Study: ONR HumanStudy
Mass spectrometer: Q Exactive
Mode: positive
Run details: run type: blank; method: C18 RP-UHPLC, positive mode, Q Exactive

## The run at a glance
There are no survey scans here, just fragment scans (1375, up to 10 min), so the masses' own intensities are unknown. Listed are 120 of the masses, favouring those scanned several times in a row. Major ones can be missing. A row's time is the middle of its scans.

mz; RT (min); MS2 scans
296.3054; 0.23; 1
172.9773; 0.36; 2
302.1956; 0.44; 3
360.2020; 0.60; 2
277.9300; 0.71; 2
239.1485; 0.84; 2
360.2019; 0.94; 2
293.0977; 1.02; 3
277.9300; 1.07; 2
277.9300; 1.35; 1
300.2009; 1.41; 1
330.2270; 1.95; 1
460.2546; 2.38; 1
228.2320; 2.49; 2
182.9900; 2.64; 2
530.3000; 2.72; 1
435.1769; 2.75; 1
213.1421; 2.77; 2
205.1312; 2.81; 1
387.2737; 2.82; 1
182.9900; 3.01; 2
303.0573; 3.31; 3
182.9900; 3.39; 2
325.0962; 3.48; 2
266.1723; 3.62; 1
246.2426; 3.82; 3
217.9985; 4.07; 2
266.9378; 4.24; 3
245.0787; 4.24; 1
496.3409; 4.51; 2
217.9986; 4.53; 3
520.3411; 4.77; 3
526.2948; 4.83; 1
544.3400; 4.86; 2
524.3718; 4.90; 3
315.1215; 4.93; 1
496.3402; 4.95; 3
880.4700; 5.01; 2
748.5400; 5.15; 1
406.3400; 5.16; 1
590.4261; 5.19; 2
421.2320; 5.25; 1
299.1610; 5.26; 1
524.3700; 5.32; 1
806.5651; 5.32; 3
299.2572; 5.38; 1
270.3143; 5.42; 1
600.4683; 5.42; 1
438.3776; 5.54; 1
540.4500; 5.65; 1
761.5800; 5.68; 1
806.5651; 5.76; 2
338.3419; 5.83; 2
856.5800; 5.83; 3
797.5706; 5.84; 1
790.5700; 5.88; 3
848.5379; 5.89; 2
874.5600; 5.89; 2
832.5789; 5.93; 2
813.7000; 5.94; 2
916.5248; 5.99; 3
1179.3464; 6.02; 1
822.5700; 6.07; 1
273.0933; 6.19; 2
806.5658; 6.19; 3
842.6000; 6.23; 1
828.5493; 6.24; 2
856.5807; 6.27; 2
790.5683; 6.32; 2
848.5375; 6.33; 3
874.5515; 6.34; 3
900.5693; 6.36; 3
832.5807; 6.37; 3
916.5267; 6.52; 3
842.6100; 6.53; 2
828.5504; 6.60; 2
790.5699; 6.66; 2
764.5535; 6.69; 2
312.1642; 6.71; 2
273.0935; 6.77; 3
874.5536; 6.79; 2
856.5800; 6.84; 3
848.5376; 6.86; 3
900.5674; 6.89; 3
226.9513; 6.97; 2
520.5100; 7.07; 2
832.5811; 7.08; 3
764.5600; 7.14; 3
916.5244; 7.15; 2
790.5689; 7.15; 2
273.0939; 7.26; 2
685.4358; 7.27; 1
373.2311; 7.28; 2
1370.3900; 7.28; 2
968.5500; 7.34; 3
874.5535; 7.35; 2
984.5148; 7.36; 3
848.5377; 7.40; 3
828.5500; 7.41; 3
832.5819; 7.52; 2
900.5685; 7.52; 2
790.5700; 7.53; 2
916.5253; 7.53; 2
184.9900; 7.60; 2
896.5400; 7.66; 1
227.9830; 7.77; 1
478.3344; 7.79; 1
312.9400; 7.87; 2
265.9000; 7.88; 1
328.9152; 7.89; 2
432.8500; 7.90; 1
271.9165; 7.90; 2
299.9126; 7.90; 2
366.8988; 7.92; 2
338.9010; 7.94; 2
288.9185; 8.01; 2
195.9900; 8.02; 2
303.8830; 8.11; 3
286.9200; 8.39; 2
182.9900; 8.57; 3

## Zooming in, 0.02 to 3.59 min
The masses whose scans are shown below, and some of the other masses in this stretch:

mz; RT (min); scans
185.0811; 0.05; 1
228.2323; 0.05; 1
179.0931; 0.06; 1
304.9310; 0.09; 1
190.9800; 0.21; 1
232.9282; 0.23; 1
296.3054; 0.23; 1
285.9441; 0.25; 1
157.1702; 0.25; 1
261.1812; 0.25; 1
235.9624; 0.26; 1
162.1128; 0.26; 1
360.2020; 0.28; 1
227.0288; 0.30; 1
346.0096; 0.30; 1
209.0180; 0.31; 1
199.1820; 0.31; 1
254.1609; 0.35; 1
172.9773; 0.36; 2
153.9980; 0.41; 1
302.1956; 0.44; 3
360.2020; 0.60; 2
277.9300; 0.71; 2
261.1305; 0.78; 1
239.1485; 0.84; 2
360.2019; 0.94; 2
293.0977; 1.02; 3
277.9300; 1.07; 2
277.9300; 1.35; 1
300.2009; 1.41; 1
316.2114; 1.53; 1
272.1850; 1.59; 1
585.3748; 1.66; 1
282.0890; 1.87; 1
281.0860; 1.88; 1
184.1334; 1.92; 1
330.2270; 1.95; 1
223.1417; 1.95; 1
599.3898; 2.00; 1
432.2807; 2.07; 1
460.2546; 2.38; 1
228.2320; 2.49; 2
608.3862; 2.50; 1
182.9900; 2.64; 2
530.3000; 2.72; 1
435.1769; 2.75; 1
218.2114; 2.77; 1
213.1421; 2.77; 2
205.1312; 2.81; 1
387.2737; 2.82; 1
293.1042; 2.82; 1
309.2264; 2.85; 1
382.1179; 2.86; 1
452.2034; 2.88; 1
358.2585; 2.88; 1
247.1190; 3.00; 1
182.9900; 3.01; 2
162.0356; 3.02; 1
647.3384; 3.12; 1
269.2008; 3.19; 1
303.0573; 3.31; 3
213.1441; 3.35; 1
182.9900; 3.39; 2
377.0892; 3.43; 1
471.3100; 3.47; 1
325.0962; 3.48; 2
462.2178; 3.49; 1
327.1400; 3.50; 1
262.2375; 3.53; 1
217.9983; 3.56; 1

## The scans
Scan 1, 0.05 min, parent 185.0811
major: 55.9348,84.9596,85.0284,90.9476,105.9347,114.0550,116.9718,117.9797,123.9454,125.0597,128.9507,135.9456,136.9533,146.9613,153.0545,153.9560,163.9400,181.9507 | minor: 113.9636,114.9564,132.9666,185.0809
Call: Reads as inorganic or metal-containing ion.

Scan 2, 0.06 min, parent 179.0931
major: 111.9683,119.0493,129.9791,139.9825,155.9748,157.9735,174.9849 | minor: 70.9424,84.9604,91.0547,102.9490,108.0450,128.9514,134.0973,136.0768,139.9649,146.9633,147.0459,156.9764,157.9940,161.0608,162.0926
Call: The ion is C8H11N4O+. This scan alone may not settle the call. Much of the strong signal is not assigned to this ion.

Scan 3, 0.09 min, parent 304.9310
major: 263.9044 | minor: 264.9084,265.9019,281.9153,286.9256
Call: Reads as inorganic or metal-containing ion.

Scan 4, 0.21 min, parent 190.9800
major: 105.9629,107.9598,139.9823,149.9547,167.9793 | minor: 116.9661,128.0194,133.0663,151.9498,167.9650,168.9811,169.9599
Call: Reads as inorganic or metal-containing ion.

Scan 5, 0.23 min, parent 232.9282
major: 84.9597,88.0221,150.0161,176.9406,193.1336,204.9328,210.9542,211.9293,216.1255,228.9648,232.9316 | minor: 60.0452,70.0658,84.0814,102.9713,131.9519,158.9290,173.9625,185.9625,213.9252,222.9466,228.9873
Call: Reads as inorganic or metal-containing ion. This scan alone may not settle the call.

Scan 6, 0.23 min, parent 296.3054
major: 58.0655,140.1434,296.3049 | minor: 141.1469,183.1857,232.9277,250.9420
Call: Ion formula probably C18H38N3+.
Fragment ions:
- 296.3049 C18H38N3+ precursor
- 183.1857 C11H23N2+
- 140.1434 C9H18N+
- 58.0655 C3H8N+

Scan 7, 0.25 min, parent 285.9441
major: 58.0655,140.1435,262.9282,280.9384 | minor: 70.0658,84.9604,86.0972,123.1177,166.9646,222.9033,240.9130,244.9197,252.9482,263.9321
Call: Reads as inorganic or metal-containing ion. This scan alone may not settle the call.

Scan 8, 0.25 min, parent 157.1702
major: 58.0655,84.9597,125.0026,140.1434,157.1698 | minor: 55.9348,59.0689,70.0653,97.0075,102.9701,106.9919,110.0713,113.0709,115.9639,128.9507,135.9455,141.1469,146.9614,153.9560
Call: Tentatively 4-Amino-2,2,6,6-tetramethylpyridine, CC1(C)CC(N)CC(C)(C)N1 (C9H20N2, [M+H]+).
Chance of each structure for C9H20N2 [M+H]+:
- 4-Amino-2,2,6,6-tetramethylpyridine, CC1(C)CC(N)CC(C)(C)N1 65%
- none of these 35%
Fragment ions:
- 157.1698 C9H21N2+ precursor
- 140.1434 C9H18N+ (loss of NH3)
- 70.0653 C4H8N+ (loss of C5H13N)
- 58.0655 C3H8N+ (loss of C6H13N)

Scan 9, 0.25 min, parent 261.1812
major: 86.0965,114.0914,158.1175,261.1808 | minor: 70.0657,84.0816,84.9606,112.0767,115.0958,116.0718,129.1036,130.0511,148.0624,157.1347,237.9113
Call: Likely formula C12H24N2O4 ([M+H]+, ion C12H25N2O4+).
Fragment ions:
- 261.1808 C12H25N2O4+ precursor
- 158.1175 C8H16NO2+
- 157.1347 C8H17N2O+
- 130.0511 C5H8NO3+
- 129.1036 C6H13N2O+
- 116.0718 C5H10NO2+
- 114.0914 C6H12NO+
- 112.0767 C6H10NO+
- 86.0965 C5H12N+
- 84.0816 C5H10N+
- 70.0657 C4H8N+

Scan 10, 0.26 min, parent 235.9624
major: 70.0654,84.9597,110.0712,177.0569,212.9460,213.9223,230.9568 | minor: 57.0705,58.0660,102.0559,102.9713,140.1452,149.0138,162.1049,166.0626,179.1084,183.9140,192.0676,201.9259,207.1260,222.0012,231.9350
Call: Reads as inorganic or metal-containing ion.

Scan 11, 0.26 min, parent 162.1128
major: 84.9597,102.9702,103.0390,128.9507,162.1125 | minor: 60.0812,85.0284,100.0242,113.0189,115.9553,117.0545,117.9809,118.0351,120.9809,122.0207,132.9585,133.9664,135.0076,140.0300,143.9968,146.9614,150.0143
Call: Ion formula probably C7H16NO3+. Much of the strong signal is not assigned to this ion.

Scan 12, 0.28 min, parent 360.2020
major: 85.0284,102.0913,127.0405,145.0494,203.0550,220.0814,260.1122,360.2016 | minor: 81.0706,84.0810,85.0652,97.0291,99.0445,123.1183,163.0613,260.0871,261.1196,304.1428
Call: Ion formula probably C17H30NO7+.
Fragment ions:
- 360.2016 C17H30NO7+ precursor
- 260.1122 C11H18NO6+
- 220.0814 C8H14NO6+
- 203.0550 C8H11O6+
- 163.0613 C6H11O5+
- 145.0494 C6H9O4+
- 127.0405 C6H7O3+
- 123.1183 C9H15+
- 102.0913 C5H12NO+
- 99.0445 C5H7O2+
- 97.0291 C5H5O2+
- 85.0652 C5H9O+
- 85.0284 C4H5O2+
- 84.0810 C5H10N+
- 81.0706 C6H9+

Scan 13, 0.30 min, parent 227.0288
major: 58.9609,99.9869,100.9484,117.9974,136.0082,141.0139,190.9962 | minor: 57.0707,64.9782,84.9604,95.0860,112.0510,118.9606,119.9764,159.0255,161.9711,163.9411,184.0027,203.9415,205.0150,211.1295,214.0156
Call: Not annotated.

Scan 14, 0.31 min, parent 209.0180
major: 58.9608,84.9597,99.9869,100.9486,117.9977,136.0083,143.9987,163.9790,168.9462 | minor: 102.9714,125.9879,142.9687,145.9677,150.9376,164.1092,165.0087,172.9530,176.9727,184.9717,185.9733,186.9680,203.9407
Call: Reads as inorganic or metal-containing ion.

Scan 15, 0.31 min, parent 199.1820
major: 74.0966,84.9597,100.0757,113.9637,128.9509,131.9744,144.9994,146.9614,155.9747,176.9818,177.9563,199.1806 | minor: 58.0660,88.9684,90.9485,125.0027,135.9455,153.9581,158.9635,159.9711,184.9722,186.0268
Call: Ion formula probably C11H23N2O+. This scan alone may not settle the call. Much of the strong signal is not assigned to this ion.

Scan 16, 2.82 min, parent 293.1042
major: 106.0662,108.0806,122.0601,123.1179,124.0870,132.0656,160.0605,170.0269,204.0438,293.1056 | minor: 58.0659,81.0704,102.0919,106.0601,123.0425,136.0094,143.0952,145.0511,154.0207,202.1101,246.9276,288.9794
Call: Ion formula probably C13H17N4O2S+. Class: Benzene and substituted derivatives.
Chance of each structure for C13H16N4O2S [M+H]+:
- CNc1ccc(S(=O)(=O)Nc2nc(C)cc(C)n2)cc1 28%
- Cc1cc(C)nc(NS(=O)(=O)c2ccc(N)c(C)c2)n1 3%
- none of these 69%
Fragment ions:
- 293.1056 C13H17N4O2S+ precursor
- 170.0269 C7H8NO2S+
- 145.0511 C7H5N4+
- 124.0870 C6H10N3+
- 123.1179 C9H15+
- 122.0601 C7H8NO+
- 108.0806 C7H10N+
- 106.0662 C7H8N+
- 102.0919 C5H12NO+
- 81.0704 C6H9+
- 58.0659 C3H8N+

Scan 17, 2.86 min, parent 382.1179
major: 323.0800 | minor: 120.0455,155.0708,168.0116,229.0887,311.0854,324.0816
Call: Likely formula C15H19N5O5S ([M+H]+, ion C15H20N5O5S+).
Chance of each structure for C15H19N5O5S [M+H]+:
- COc1cc(NS(=O)(=O)c2ccc(NCNC(C)=O)cc2)nc(OC)n1 (in silico) 15%
- none of these 85%
Fragment ions:
- 323.0800 C13H15N4O4S+ (loss of C2H5NO)
- 229.0887 C11H17O3S+
- 168.0116 C7H6NO2S+
- 155.0708 C8H11O3+
- 120.0455 C7H6NO+

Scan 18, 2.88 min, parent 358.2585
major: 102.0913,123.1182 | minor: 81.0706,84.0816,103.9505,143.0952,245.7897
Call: Ion formula probably C19H36NO5+.
Chance of each structure for C19H35NO5 [M+H]+:
- CCCCOC(=O)CCC(=O)OC1CC(C)(C)N(CCO)C(C)(C)C1 (in silico) 12%
- none of these 88%
Fragment ions:
- 123.1182 C9H15+
- 102.0913 C5H12NO+
- 84.0816 C5H10N+
- 81.0706 C6H9+

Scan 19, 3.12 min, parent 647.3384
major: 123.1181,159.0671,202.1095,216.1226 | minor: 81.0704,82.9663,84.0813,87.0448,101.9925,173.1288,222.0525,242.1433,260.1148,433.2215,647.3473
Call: Ion formula probably C34H48N4NaO7+. This ion alone may not settle the call.
Fragment ions:
- 647.3473 C34H48N4NaO7+ precursor
- 159.0671 C8H7N4+
- 123.1181 C9H15+
- 87.0448 C4H7O2+
- 84.0813 C5H10N+
- 81.0704 C6H9+

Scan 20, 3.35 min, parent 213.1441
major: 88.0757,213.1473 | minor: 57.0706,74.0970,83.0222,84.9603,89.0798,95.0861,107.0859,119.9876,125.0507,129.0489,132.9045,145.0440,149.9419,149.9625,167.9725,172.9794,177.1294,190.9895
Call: Ion formula probably C10H22NaO3+. This ion alone may not settle the call.

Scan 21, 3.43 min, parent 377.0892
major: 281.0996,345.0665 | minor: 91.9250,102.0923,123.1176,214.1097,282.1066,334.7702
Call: Likely formula C14H18N4O5S ([M+Na]+, ion C14H18N4NaO5S+). This ion alone may not settle the call.
Fragment ions:
- 281.0996 C13H14N4NaO2+ (loss of CH4O3S)
- 123.1176 C9H15+
- 102.0923 C5H12NO+

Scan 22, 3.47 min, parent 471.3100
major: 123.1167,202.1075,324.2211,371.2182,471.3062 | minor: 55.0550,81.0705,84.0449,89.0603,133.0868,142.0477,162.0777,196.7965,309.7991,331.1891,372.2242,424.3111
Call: Ion formula probably C24H43N2O7+.
Fragment ions:
- 471.3062 C24H43N2O7+ precursor
- 331.1891 C15H27N2O6+
- 202.1075 C9H16NO4+
- 123.1167 C9H15+
- 84.0449 C4H6NO+
- 81.0705 C6H9+
- 55.0550 C4H7+

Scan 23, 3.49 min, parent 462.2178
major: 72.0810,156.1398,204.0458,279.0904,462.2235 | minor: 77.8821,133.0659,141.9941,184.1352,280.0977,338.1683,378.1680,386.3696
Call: Ion formula probably C22H32N5O4S+.
Fragment ions:
- 338.1683 C20H24N3S+
- 279.0904 C12H15N4O2S+
- 156.1398 C9H18NO+
- 133.0659 C9H9O+
- 72.0810 C4H10N+

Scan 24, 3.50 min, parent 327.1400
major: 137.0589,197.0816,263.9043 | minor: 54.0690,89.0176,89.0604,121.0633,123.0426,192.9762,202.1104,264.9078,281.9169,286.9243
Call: Ion formula probably C14H24NaO7+. The call may need more than this one scan. Much of the strong signal is not assigned to this ion.

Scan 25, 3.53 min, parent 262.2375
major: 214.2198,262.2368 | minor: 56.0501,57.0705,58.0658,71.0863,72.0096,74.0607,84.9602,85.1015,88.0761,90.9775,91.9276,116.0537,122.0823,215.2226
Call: The ion is C14H32NO3+.

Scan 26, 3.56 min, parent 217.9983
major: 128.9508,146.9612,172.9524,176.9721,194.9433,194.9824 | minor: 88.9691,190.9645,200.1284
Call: Reads as inorganic or metal-containing ion.

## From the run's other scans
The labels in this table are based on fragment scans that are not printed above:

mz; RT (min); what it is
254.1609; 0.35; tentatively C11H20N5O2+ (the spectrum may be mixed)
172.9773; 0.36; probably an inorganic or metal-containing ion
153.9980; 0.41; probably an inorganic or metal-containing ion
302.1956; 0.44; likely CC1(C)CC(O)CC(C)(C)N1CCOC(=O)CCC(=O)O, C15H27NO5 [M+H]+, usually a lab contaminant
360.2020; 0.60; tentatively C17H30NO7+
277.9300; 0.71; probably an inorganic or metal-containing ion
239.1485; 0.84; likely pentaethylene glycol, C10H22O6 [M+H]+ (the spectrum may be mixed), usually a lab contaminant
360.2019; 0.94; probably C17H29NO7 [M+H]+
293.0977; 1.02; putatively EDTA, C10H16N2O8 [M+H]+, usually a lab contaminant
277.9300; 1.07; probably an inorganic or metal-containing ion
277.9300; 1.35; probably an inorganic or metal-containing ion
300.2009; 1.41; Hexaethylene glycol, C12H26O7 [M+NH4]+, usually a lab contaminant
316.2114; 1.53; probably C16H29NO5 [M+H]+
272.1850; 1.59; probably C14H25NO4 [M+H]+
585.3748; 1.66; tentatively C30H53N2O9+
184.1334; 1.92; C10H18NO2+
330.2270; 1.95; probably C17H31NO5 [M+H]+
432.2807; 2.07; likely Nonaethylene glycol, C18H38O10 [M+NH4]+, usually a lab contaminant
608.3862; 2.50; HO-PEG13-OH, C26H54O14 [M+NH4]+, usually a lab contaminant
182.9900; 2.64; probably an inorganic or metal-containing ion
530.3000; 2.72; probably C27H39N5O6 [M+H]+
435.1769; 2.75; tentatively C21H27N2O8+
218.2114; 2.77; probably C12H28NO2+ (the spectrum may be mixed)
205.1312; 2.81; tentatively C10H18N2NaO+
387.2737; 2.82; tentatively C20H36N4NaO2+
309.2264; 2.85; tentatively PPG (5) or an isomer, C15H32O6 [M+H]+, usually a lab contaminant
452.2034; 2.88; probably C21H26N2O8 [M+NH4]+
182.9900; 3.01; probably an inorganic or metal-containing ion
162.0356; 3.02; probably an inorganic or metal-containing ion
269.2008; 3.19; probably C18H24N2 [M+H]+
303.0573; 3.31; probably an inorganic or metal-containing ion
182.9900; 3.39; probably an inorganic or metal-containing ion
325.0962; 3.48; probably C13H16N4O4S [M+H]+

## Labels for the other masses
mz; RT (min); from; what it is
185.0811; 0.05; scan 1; probably an inorganic or metal-containing ion
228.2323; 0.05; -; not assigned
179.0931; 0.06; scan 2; probably C8H11N4O+ (the spectrum may be mixed)
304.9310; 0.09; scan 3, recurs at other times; probably an inorganic or metal-containing ion (perhaps background, or a peak's tail)
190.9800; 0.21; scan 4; probably an inorganic or metal-containing ion
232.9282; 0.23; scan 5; probably an inorganic or metal-containing ion
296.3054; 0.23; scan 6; tentatively C18H38N3+
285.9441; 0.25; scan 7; probably an inorganic or metal-containing ion
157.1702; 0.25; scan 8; tentatively 4-Amino-2,2,6,6-tetramethylpyridine, C9H20N2 [M+H]+, usually a lab contaminant
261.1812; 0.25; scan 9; probably C12H24N2O4 [M+H]+
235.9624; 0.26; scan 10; probably an inorganic or metal-containing ion
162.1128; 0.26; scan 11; tentatively C7H16NO3+ (the spectrum may be mixed)
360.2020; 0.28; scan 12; tentatively C17H30NO7+
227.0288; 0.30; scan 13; not assigned
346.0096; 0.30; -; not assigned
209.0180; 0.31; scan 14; probably an inorganic or metal-containing ion
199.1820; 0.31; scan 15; tentatively C11H23N2O+ (the spectrum may be mixed)
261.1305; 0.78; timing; probably [M+Na]+ of the molecule that gives 239.1485 (likely pentaethylene glycol), usually a lab contaminant
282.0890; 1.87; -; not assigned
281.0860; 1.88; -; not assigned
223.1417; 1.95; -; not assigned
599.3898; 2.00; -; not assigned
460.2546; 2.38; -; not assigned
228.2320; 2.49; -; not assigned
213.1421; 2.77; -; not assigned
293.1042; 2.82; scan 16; tentatively C13H17N4O2S+
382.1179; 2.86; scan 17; probably C15H19N5O5S [M+H]+
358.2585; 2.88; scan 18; tentatively C19H36NO5+
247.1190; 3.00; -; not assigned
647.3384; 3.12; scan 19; tentatively C34H48N4NaO7+
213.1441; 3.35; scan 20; tentatively C10H22NaO3+
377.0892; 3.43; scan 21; probably C14H18N4O5S [M+Na]+
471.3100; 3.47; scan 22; tentatively C24H43N2O7+
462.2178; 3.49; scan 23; tentatively C22H32N5O4S+
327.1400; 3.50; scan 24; tentatively C14H24NaO7+ (the spectrum may be mixed)
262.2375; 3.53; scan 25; probably C14H32NO3+
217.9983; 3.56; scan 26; probably an inorganic or metal-containing ion

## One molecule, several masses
- At 0.84 min, 2 masses probably come from one molecule, likely pentaethylene glycol (C10H22O6), usually a lab contaminant: 239.1485 [M+H]+ and 261.1305 [M+Na]+.